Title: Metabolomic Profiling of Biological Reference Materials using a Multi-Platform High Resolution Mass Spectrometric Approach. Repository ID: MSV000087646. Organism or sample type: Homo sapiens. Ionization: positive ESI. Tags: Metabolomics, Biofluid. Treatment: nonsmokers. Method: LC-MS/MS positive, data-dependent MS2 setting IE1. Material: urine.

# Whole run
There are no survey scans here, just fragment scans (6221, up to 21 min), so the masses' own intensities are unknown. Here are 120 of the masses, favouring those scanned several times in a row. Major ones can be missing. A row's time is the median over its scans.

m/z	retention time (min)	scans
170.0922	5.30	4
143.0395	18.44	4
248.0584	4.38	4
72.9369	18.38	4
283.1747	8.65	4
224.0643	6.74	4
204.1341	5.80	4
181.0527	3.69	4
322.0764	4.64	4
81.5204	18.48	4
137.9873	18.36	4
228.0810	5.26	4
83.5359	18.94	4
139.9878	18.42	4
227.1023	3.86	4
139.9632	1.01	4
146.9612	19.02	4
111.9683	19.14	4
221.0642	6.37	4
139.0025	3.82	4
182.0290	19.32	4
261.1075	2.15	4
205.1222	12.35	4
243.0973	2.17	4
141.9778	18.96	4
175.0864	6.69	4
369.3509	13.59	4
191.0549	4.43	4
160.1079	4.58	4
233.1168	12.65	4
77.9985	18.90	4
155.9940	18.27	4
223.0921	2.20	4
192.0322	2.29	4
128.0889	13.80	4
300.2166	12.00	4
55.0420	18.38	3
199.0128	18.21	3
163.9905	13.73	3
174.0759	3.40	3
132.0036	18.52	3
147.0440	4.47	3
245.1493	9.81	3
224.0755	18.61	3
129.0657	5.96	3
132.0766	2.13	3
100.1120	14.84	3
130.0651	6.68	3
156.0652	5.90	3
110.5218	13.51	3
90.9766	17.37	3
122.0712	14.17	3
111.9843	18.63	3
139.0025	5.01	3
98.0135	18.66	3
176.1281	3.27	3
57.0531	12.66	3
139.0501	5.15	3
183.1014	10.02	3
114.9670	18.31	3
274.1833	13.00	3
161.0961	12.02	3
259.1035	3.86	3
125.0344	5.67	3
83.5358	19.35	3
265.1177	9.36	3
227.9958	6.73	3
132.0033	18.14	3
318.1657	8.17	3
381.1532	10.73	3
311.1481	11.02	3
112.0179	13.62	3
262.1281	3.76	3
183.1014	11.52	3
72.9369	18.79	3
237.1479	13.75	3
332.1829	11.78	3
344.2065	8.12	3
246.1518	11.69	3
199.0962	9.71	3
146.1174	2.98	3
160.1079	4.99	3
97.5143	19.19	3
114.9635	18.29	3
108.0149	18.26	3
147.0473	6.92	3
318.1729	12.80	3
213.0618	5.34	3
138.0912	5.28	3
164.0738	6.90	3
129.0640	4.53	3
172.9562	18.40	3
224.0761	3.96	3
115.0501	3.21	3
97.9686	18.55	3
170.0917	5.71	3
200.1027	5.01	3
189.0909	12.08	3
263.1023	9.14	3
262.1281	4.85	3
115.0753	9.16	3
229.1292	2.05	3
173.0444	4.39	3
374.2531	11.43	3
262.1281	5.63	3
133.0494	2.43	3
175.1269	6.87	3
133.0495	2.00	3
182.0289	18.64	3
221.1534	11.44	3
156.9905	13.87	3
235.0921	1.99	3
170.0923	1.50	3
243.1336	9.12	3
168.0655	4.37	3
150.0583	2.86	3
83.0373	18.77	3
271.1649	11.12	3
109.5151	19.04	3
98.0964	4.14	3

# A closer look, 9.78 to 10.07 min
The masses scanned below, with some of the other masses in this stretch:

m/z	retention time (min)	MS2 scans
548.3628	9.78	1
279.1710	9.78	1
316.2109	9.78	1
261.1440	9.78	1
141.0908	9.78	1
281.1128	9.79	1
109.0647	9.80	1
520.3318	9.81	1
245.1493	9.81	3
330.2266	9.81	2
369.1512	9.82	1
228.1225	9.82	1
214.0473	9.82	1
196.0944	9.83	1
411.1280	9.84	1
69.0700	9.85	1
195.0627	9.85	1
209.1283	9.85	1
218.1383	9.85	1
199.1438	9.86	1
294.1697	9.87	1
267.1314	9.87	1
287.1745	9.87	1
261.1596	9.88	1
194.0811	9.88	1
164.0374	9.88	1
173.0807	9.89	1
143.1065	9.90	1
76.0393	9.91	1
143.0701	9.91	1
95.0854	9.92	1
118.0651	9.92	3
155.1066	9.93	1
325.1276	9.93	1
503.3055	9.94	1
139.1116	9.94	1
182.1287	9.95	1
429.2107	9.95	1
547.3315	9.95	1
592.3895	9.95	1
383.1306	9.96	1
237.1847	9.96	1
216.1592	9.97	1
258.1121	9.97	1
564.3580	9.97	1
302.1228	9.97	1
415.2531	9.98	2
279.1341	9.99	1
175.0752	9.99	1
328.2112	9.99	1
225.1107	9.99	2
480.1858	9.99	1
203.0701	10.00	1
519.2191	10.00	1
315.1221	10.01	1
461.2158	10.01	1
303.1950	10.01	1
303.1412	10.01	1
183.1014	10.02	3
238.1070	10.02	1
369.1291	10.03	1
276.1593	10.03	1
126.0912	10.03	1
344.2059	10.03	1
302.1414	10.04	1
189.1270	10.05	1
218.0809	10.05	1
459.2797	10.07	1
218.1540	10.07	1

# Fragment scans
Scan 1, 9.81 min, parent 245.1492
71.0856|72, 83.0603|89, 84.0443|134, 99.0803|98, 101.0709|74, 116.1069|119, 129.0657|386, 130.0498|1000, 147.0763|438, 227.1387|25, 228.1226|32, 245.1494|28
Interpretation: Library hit: C(CCCC)C(=O)NC(CCC(N)=O)C(=O)O; C11H20N2O4; [M+H]+.
Peak assignments:
m/z 245.1494 C11H21N2O4+ precursor
m/z 228.1226 C11H18NO4+ (NH3 lost)
m/z 227.1387 C11H19N2O3+ (H2O lost)
m/z 147.0763 C5H11N2O3+ from *NC(CCC(N)=O)C(=O)O
m/z 130.0498 C5H8NO3+ from *C(CCC(N)=O)C(=O)O
m/z 129.0657 C5H9N2O2+
m/z 116.1069 C6H14NO+ from *NC(=O)CCCCC
m/z 101.0709 C4H9N2O+
m/z 99.0803 C6H11O+ from *C(=O)CCCCC
m/z 84.0443 C4H6NO+
m/z 83.0603 C4H7N2+
m/z 71.0856 C5H11+ from *CCCCC

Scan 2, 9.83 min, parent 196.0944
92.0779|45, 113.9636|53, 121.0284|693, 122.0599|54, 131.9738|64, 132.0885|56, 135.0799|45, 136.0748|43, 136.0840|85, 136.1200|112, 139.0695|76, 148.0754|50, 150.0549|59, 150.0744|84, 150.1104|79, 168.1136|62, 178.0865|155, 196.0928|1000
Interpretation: Small ions: 122.0599 C7H8NO+.

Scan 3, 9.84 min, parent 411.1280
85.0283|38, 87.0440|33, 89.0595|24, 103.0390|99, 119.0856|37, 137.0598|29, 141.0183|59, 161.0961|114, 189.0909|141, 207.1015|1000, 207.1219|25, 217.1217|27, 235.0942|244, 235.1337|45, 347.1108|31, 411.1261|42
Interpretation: Best ion formula, uncertain: C19H23O10+.
Peak assignments:
m/z 411.1261 C19H23O10+ precursor
m/z 235.1337 C14H19O3+
m/z 207.1015 C12H15O3+
m/z 189.0909 C12H13O2+
m/z 161.0961 C11H13O+
m/z 141.0183 C6H5O4+
m/z 103.0390 C4H7O3+

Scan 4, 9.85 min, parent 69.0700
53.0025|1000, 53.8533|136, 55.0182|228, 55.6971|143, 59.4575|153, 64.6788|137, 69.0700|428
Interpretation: The ion is C5H9+. Possibly formed in the source.

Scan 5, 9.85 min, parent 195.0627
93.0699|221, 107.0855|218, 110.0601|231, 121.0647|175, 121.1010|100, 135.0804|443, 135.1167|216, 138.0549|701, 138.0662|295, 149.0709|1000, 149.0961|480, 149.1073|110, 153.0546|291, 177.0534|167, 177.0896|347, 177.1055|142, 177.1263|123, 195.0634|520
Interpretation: Best ion formula, uncertain: C8H12NaO4+. This ion alone may not settle the call.

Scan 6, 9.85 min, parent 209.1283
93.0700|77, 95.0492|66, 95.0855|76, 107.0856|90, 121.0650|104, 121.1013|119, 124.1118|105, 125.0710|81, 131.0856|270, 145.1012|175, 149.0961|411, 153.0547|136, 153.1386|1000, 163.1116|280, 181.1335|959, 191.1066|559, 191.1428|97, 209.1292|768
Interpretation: Best ion formula, uncertain: C11H17N2O2+.
Peak assignments:
m/z 209.1292 C11H17N2O2+ precursor
m/z 181.1335 C10H17N2O+ (CO lost)
m/z 153.1386 C9H17N2+ (C2O2 lost)
m/z 149.0961 C10H13O+ (CH4N2O lost)
m/z 131.0856 C10H11+ (CH6N2O2 lost)
m/z 125.0710 C6H9N2O+ (C5H8O lost)
m/z 124.1118 C8H14N+ (C3H3NO2 lost)
m/z 121.1013 C9H13+ (C2H4N2O2 lost)
m/z 121.0650 C8H9O+ (C3H8N2O lost)
m/z 107.0856 C8H11+
m/z 95.0855 C7H11+
m/z 95.0492 C6H7O+
m/z 93.0700 C7H9+

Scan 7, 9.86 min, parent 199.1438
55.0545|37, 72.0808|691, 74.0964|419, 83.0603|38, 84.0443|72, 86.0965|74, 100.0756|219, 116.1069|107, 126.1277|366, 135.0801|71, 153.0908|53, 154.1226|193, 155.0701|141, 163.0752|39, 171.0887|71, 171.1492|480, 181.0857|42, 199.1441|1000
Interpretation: Ion C10H19N2O2+, likely [M+H]+ of C10H18N2O2; structure open. Likely class: Carboxylic acids and derivatives.
Chance of each structure for C10H18N2O2 [M+H]+:
3,6-Diisopropylpiperazine-2,5-dione, CC(C)C1NC(=O)C(C(C)C)NC1=O 0.51
not listed 0.49
Peak assignments:
m/z 199.1441 C10H19N2O2+ precursor
m/z 171.1492 C9H19N2O+ (CO lost)
m/z 154.1226 C9H16NO+ (CH3NO lost)
m/z 153.0908 C9H13O2+ (CH6N2 lost)
m/z 135.0801 C9H11O+
m/z 126.1277 C8H16N+ (C2H3NO2 lost)
m/z 116.1069 C6H14NO+ (C4H5NO lost)
m/z 100.0756 C5H10NO+ (C5H9NO lost)
m/z 86.0965 C5H12N+
m/z 84.0443 C4H6NO+
m/z 83.0603 C4H7N2+
m/z 74.0964 C4H12N+
m/z 72.0808 C4H10N+
m/z 55.0545 C4H7+

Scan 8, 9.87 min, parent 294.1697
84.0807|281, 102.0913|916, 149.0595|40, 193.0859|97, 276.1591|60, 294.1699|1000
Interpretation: The ion is C16H24NO4+.
Peak assignments:
m/z 294.1699 C16H24NO4+ precursor
m/z 276.1591 C16H22NO3+ (H2O lost)
m/z 193.0859 C11H13O3+
m/z 149.0595 C9H9O2+
m/z 102.0913 C5H12NO+
m/z 84.0807 C5H10N+

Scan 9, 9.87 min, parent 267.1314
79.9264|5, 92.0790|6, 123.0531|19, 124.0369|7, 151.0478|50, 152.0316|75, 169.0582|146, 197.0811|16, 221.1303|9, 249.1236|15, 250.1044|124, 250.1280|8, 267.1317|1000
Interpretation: Comes out with scan 1, and together they fit one molecule, C11H20N2O4, as [M+H]+ there and [M+Na]+ here. Without that clue: [M+Na]+ of C11H20N2O4; probably hexanoylglutamine, CCCCCC(=O)NC(CCC(N)=O)C(=O)O or a near isomer. Likely class: Carboxylic acids and derivatives.
Chance of each structure for C11H20N2O4 [M+Na]+:
hexanoylglutamine, CCCCCC(=O)NC(CCC(N)=O)C(=O)O 0.35
isocaproylglutamine, CC(C)CCC(=O)NC(CCC(N)=O)C(=O)O 0.07
not listed 0.58
Peak assignments:
m/z 267.1317 C11H20N2NaO4+ precursor
m/z 250.1044 C11H17NNaO4+ (NH3 lost)
m/z 197.0811 C10H13O4+
m/z 169.0582 C5H10N2NaO3+ (C6H10O lost)
m/z 152.0316 C5H7NNaO3+
m/z 151.0478 C5H8N2NaO2+
m/z 124.0369 C4H7NNaO2+
m/z 123.0531 C4H8N2NaO+

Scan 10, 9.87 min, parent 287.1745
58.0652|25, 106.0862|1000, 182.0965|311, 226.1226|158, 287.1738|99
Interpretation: Ion C17H23N2O2+, likely [M+H]+ of C17H22N2O2; structure open.
Chance of each structure for C17H22N2O2 [M+H]+:
CC(OCC[N+](C)(C)[O-])(c1ccccc1)c1ccccn1 0.48
not listed 0.52
Peak assignments:
m/z 287.1738 C17H23N2O2+ precursor
m/z 226.1226 C15H16NO+ (C2H7NO lost)
m/z 182.0965 C13H12N+
m/z 106.0862 C4H12NO2+

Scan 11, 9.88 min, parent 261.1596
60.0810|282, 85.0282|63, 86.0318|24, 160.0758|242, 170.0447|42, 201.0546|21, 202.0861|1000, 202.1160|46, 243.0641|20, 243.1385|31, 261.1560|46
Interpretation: The ion is C15H21N2O2+. Likely class: Carboxylic acids and derivatives.
Peak assignments:
m/z 202.0861 C12H12NO2+ (C3H9N lost)
m/z 160.0758 C10H10NO+
m/z 85.0282 C4H5O2+
m/z 60.0810 C3H10N+

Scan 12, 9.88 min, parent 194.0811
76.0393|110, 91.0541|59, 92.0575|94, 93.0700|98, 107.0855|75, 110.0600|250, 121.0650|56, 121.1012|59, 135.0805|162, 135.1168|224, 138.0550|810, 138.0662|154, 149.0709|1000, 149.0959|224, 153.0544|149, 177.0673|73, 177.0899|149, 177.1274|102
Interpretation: Best ion formula, uncertain: C10H12NO3+. Much of the strong signal is not assigned to this ion.

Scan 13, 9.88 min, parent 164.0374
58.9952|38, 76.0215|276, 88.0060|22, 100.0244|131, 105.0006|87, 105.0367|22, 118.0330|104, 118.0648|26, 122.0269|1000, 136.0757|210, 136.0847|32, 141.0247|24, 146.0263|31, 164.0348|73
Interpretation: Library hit: N-acetyl-l-cysteine; C5H9NO3S; [M+H]+; CC(=O)NC(CS)C(=O)O. Class: Organic acids and derivatives / Carboxylic acids and derivatives.
Peak assignments:
m/z 146.0263 C5H8NO2S+ (H2O lost)
m/z 122.0269 C3H8NO2S+ (C2H2O lost)
m/z 118.0330 C4H8NOS+ (CH2O2 lost)
m/z 105.0006 C3H5O2S+ (C2H5NO lost)
m/z 76.0215 C2H6NS+ (C3H4O3 lost)
m/z 58.9952 C2H3S+

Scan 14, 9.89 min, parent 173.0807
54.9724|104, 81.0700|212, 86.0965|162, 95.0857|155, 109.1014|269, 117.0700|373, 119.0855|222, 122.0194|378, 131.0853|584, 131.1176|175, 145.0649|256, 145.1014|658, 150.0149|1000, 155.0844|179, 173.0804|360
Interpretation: Small ions: 119.0855 C9H11+, 95.0857 C7H11+, 81.0700 C6H9+.

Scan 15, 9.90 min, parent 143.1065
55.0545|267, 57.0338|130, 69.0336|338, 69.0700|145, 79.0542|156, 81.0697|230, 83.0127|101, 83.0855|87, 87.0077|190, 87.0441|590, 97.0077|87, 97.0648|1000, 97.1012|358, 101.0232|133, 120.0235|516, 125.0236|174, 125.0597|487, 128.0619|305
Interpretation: The ion is C8H15O2+.
Peak assignments:
m/z 97.1012 C7H13+ (CH2O2 lost)
m/z 97.0648 C6H9O+ (C2H6O lost)
m/z 87.0441 C4H7O2+ (C4H8 lost)
m/z 83.0855 C6H11+ (C2H4O2 lost)
m/z 81.0697 C6H9+ (C2H6O2 lost)
m/z 79.0542 C6H7+
m/z 69.0700 C5H9+ (C3H6O2 lost)
m/z 69.0336 C4H5O+ (C4H10O lost)
m/z 57.0338 C3H5O+ (C5H10O lost)
m/z 55.0545 C4H7+ (C4H8O2 lost)

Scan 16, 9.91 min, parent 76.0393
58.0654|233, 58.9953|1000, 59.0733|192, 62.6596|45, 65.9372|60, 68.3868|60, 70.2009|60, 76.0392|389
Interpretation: The ion is C2H6NO2+. Possibly formed in the source. Much of the strong signal is not assigned to this ion.

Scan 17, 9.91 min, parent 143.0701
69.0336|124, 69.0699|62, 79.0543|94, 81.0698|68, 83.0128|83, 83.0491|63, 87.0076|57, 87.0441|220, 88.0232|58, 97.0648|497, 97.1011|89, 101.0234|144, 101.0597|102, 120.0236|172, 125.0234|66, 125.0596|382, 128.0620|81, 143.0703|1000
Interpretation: The ion is C7H11O3+.
Peak assignments:
m/z 143.0703 C7H11O3+ precursor
m/z 125.0596 C7H9O2+ (H2O lost)
m/z 101.0597 C5H9O2+ (C2H2O lost)
m/z 101.0234 C4H5O3+ (C3H6 lost)
m/z 97.0648 C6H9O+ (CH2O2 lost)
m/z 87.0441 C4H7O2+ (C3H4O lost)
m/z 87.0076 C3H3O3+ (C4H8 lost)
m/z 83.0491 C5H7O+ (C2H4O2 lost)
m/z 83.0128 C4H3O2+ (C3H8O lost)
m/z 81.0698 C6H9+ (CH2O3 lost)
m/z 79.0543 C6H7+ (CH2O2 + H2O lost)
m/z 69.0699 C5H9+ (C2H2O3 lost)
m/z 69.0336 C4H5O+ (C3H6O2 lost)

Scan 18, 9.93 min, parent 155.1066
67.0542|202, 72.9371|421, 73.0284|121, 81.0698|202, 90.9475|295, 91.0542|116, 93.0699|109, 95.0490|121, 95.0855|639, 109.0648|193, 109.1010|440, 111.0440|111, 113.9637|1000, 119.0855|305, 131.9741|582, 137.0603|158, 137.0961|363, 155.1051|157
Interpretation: Ion C9H15O2+, likely [M+H]+ of C9H14O2; structure open.
Peak assignments:
m/z 155.1051 C9H15O2+ precursor
m/z 137.0961 C9H13O+ (H2O lost)
m/z 119.0855 C9H11+ (2 H2O lost)
m/z 111.0440 C6H7O2+ (C3H8 lost)
m/z 109.1010 C8H13+ (CH2O2 lost)
m/z 109.0648 C7H9O+ (C2H6O lost)
m/z 95.0855 C7H11+ (C2H4O2 lost)
m/z 95.0490 C6H7O+ (C3H8O lost)
m/z 93.0699 C7H9+ (C2H6O2 lost)
m/z 91.0542 C7H7+
m/z 81.0698 C6H9+ (C3H6O2 lost)
m/z 73.0284 C3H5O2+ (C6H10 lost)
m/z 67.0542 C5H7+ (C4H8O2 lost)

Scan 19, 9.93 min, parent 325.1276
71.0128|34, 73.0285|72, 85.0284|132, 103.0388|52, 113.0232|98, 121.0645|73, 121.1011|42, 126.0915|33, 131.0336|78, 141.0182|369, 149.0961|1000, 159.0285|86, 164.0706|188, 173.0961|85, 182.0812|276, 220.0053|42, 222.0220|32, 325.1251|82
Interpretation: Best ion formula, uncertain: C16H21O7+.
Peak assignments:
m/z 325.1251 C16H21O7+ precursor
m/z 173.0961 C12H13O+
m/z 159.0285 C6H7O5+
m/z 149.0961 C10H13O+
m/z 141.0182 C6H5O4+
m/z 131.0336 C5H7O4+
m/z 121.1011 C9H13+
m/z 121.0645 C8H9O+
m/z 113.0232 C5H5O3+
m/z 103.0388 C4H7O3+
m/z 85.0284 C4H5O2+
m/z 73.0285 C3H5O2+

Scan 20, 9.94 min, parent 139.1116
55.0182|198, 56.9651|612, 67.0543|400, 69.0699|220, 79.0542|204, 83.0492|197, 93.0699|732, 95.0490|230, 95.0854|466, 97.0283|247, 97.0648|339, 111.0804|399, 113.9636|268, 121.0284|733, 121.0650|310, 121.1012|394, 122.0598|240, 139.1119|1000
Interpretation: Ion C9H15O+, likely [M+H]+ of C9H14O; structure open.
Peak assignments:
m/z 139.1119 C9H15O+ precursor
m/z 121.1012 C9H13+ (H2O lost)
m/z 111.0804 C7H11O+ (C2H4 lost)
m/z 97.0648 C6H9O+ (C3H6 lost)
m/z 95.0854 C7H11+ (C2H4O lost)
m/z 95.0490 C6H7O+ (C3H8 lost)
m/z 93.0699 C7H9+ (C2H6O lost)
m/z 83.0492 C5H7O+ (C4H8 lost)
m/z 79.0542 C6H7+ (C3H8O lost)
m/z 69.0699 C5H9+ (C4H6O lost)
m/z 67.0543 C5H7+ (C4H8O lost)
m/z 55.0182 C3H3O+ (C6H12 lost)

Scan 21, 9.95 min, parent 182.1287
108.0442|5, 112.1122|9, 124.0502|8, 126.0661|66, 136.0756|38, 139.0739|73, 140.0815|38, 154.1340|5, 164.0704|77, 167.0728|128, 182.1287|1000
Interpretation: Best ion formula, uncertain: C9H16N3O+.
Peak assignments:
m/z 182.1287 C9H16N3O+ precursor
m/z 154.1340 C8H16N3+ (CO lost)
m/z 140.0815 C6H10N3O+ (C3H6 lost)
m/z 139.0739 C6H9N3O+•
m/z 136.0756 C8H10NO+ (CH6N2 lost)
m/z 126.0661 C5H8N3O+ (C4H8 lost)
m/z 124.0502 C5H6N3O+ (C4H10 lost)
m/z 112.1122 C7H14N+ (C2H2N2O lost)
m/z 108.0442 C6H6NO+ (C3H10N2 lost)

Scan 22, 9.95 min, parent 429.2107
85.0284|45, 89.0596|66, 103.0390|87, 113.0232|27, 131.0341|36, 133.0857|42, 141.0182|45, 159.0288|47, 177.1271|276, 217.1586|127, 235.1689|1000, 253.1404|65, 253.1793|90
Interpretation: Ion C21H33O9+, likely [M+H]+ of C21H32O9; structure open.
Peak assignments:
m/z 253.1793 C15H25O3+
m/z 235.1689 C15H23O2+
m/z 217.1586 C15H21O+
m/z 177.1271 C12H17O+
m/z 159.0288 C6H7O5+
m/z 141.0182 C6H5O4+
m/z 133.0857 C6H13O3+
m/z 103.0390 C4H7O3+
m/z 89.0596 C4H9O2+
m/z 85.0284 C4H5O2+

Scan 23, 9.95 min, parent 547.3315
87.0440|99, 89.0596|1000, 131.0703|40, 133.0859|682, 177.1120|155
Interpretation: [M+H]+ of C24H50O13, probably dodecaethylene glycol, OCCOCCOCCOCCOCCOCCOCCOCCOCCOCCOCCOCCO. Likely class: Organooxygen compounds.
Chance of each structure for C24H50O13 [M+H]+:
dodecaethylene glycol, OCCOCCOCCOCCOCCOCCOCCOCCOCCOCCOCCOCCO 0.84
not listed 0.16
Peak assignments:
m/z 177.1120 C8H17O4+ from *CCOCCOCCOCCO
m/z 133.0859 C6H13O3+ from *CCOCCOCCO
m/z 89.0596 C4H9O2+ from *CCOCCO
m/z 87.0440 C4H7O2+

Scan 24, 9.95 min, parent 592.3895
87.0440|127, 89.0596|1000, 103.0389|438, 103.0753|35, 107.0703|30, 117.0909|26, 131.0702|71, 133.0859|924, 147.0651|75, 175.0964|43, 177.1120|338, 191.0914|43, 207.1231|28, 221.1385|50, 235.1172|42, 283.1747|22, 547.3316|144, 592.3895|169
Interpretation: Ion C26H58NO13+, likely [M+NH4]+ of C26H54O13; structure open. Likely class: Organooxygen compounds.
Chance of each structure for C26H54O13 [M+NH4]+:
CCOCCOCCOCCOCCOCCOCCOCCOCCOCCOCCOCCOCCO 0.43
OCCOCCOCCOCCOCCOCCCCOCCOCCOCCOCCOCCOCCO 0.05
not listed 0.52
Peak assignments:
m/z 592.3895 C26H58NO13+ precursor
m/z 547.3316 C24H51O13+ (C2H7N lost)
m/z 235.1172 C10H19O6+
m/z 221.1385 C10H21O5+
m/z 191.0914 C8H15O5+
m/z 177.1120 C8H17O4+
m/z 175.0964 C8H15O4+
m/z 147.0651 C6H11O4+
m/z 133.0859 C6H13O3+
m/z 131.0702 C6H11O3+
m/z 103.0389 C4H7O3+
m/z 89.0596 C4H9O2+
m/z 87.0440 C4H7O2+

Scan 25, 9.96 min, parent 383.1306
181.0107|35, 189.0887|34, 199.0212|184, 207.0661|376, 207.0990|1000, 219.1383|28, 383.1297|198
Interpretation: Ion C16H24NaO9+, likely [M+Na]+ of C16H24O9; structure open.
Peak assignments:
m/z 383.1297 C16H24NaO9+ precursor
m/z 207.0990 C10H16NaO3+
m/z 207.0661 C11H11O4+
m/z 199.0212 C6H8NaO6+

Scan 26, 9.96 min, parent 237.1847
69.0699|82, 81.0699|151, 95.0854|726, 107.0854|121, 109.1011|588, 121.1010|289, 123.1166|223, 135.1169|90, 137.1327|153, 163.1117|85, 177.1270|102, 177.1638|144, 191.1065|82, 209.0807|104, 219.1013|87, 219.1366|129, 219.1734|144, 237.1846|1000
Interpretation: Ion C15H25O2+, likely [M+H]+ of C15H24O2; structure open.
Peak assignments:
m/z 237.1846 C15H25O2+ precursor
m/z 219.1734 C15H23O+ (H2O lost)
m/z 177.1638 C13H21+ (C2H4O2 lost)
m/z 177.1270 C12H17O+ (C3H8O lost)
m/z 163.1117 C11H15O+ (C4H10O lost)
m/z 137.1327 C10H17+
m/z 135.1169 C10H15+
m/z 123.1166 C9H15+
m/z 121.1010 C9H13+
m/z 109.1011 C8H13+
m/z 107.0854 C8H11+
m/z 95.0854 C7H11+
m/z 81.0699 C6H9+
m/z 69.0699 C5H9+

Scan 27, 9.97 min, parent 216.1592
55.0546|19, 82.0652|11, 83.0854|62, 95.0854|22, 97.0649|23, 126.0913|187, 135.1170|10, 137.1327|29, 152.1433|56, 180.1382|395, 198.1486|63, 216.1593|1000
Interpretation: The ion is C11H22NO3+.
Peak assignments:
m/z 216.1593 C11H22NO3+ precursor
m/z 198.1486 C11H20NO2+ (H2O lost)
m/z 180.1382 C11H18NO+ (2 H2O lost)
m/z 152.1433 C10H18N+ (CH2O2 + H2O lost)
m/z 137.1327 C10H17+ (CH5NO3 lost)
m/z 126.0913 C7H12NO+ (C4H10O2 lost)
m/z 97.0649 C6H9O+
m/z 95.0854 C7H11+
m/z 83.0854 C6H11+
m/z 55.0546 C4H7+

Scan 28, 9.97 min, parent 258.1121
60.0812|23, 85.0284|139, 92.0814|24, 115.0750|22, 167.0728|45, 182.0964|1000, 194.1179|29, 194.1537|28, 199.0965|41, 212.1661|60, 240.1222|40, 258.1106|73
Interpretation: Best ion formula, uncertain: C15H16NO3+.
Peak assignments:
m/z 258.1106 C15H16NO3+ precursor
m/z 182.0964 C13H12N+ (C2H4O3 lost)
m/z 85.0284 C4H5O2+

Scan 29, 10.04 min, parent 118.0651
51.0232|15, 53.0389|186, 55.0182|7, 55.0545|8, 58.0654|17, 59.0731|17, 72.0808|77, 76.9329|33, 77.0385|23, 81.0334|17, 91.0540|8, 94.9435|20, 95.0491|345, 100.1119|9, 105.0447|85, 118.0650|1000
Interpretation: The ion is C8H8N+.

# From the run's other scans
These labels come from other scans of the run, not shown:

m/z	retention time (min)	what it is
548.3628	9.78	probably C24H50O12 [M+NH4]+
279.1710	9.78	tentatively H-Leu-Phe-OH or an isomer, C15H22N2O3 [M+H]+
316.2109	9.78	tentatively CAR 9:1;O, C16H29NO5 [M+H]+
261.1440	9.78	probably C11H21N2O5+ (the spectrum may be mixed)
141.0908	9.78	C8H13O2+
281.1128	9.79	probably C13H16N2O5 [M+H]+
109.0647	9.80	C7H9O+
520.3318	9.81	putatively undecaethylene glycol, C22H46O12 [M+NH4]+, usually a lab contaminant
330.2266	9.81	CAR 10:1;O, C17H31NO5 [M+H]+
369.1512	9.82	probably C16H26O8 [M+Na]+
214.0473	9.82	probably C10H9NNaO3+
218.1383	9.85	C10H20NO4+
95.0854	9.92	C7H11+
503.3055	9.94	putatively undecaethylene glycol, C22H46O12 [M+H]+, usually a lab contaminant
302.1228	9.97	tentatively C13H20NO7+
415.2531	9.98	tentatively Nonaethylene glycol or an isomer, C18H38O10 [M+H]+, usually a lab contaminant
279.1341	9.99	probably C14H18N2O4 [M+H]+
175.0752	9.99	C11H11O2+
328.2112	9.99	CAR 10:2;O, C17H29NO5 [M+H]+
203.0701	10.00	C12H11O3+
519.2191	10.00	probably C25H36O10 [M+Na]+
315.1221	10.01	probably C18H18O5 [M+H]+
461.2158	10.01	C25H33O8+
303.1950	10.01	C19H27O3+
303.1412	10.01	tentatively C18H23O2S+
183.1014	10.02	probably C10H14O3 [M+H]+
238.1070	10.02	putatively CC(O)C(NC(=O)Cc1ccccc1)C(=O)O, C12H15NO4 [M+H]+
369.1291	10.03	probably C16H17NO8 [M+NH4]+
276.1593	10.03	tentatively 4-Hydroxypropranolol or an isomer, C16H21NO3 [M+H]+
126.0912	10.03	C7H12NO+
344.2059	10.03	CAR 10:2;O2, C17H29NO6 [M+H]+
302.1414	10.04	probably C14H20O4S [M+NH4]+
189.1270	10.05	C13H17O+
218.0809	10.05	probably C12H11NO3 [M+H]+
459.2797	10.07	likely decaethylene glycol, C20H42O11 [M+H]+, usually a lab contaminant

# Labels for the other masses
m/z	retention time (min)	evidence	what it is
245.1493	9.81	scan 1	putatively CCCCCC(=O)NC(CCC(N)=O)C(=O)O, C11H20N2O4 [M+H]+
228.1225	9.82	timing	probably [M+H-NH3]+ of the molecule that gives 245.1493 (putatively CCCCCC(=O)NC(CCC(N)=O)C(=O)O)
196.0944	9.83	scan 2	unassigned
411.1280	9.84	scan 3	tentatively C19H23O10+
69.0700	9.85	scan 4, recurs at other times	probably C5H9+ (perhaps background, or a peak's tail)
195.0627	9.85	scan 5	tentatively C8H12NaO4+
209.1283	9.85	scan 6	tentatively C11H17N2O2+
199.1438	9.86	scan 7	probably C10H18N2O2 [M+H]+
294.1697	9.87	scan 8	C16H24NO4+
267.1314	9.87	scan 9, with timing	likely hexanoylglutamine or an isomer, C11H20N2O4 [M+Na]+, though it may just be [M+Na]+ of the molecule that gives 245.1493 (putatively CCCCCC(=O)NC(CCC(N)=O)C(=O)O)
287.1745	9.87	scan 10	probably C17H22N2O2 [M+H]+
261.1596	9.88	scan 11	C15H21N2O2+
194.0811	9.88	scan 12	tentatively C10H12NO3+ (the spectrum may be mixed)
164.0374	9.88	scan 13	putatively N-acetyl-l-cysteine, C5H9NO3S [M+H]+
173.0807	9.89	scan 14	unassigned
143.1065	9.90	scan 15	C8H15O2+
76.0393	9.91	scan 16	probably C2H6NO2+ (the spectrum may be mixed)
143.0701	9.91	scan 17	C7H11O3+
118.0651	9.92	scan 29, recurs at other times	probably C8H8N+ (perhaps background, or a peak's tail)
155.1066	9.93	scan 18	probably C9H14O2 [M+H]+
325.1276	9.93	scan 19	tentatively C16H21O7+
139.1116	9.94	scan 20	probably C9H14O [M+H]+
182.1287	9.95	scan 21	tentatively C9H16N3O+
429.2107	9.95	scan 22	probably C21H32O9 [M+H]+
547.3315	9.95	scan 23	likely dodecaethylene glycol, C24H50O13 [M+H]+, usually a lab contaminant
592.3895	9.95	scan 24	probably C26H54O13 [M+NH4]+
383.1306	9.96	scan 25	probably C16H24O9 [M+Na]+
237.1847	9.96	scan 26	probably C15H24O2 [M+H]+
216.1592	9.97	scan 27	C11H22NO3+
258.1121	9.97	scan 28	tentatively C15H16NO3+
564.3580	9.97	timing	probably [M+NH4]+ of the molecule that gives 547.3315 (likely dodecaethylene glycol), usually a lab contaminant
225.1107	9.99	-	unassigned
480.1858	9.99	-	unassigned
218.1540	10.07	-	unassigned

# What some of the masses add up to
- At 9.81 min, 2 masses probably come from one molecule, putatively CCCCCC(=O)NC(CCC(N)=O)C(=O)O (C11H20N2O4): 245.1493 [M+H]+ and 228.1225 [M+H-NH3]+.
- At 9.95 min, 2 masses probably come from one molecule, likely dodecaethylene glycol (C24H50O13), usually a lab contaminant: 547.3315 [M+H]+ and 564.3580 [M+NH4]+.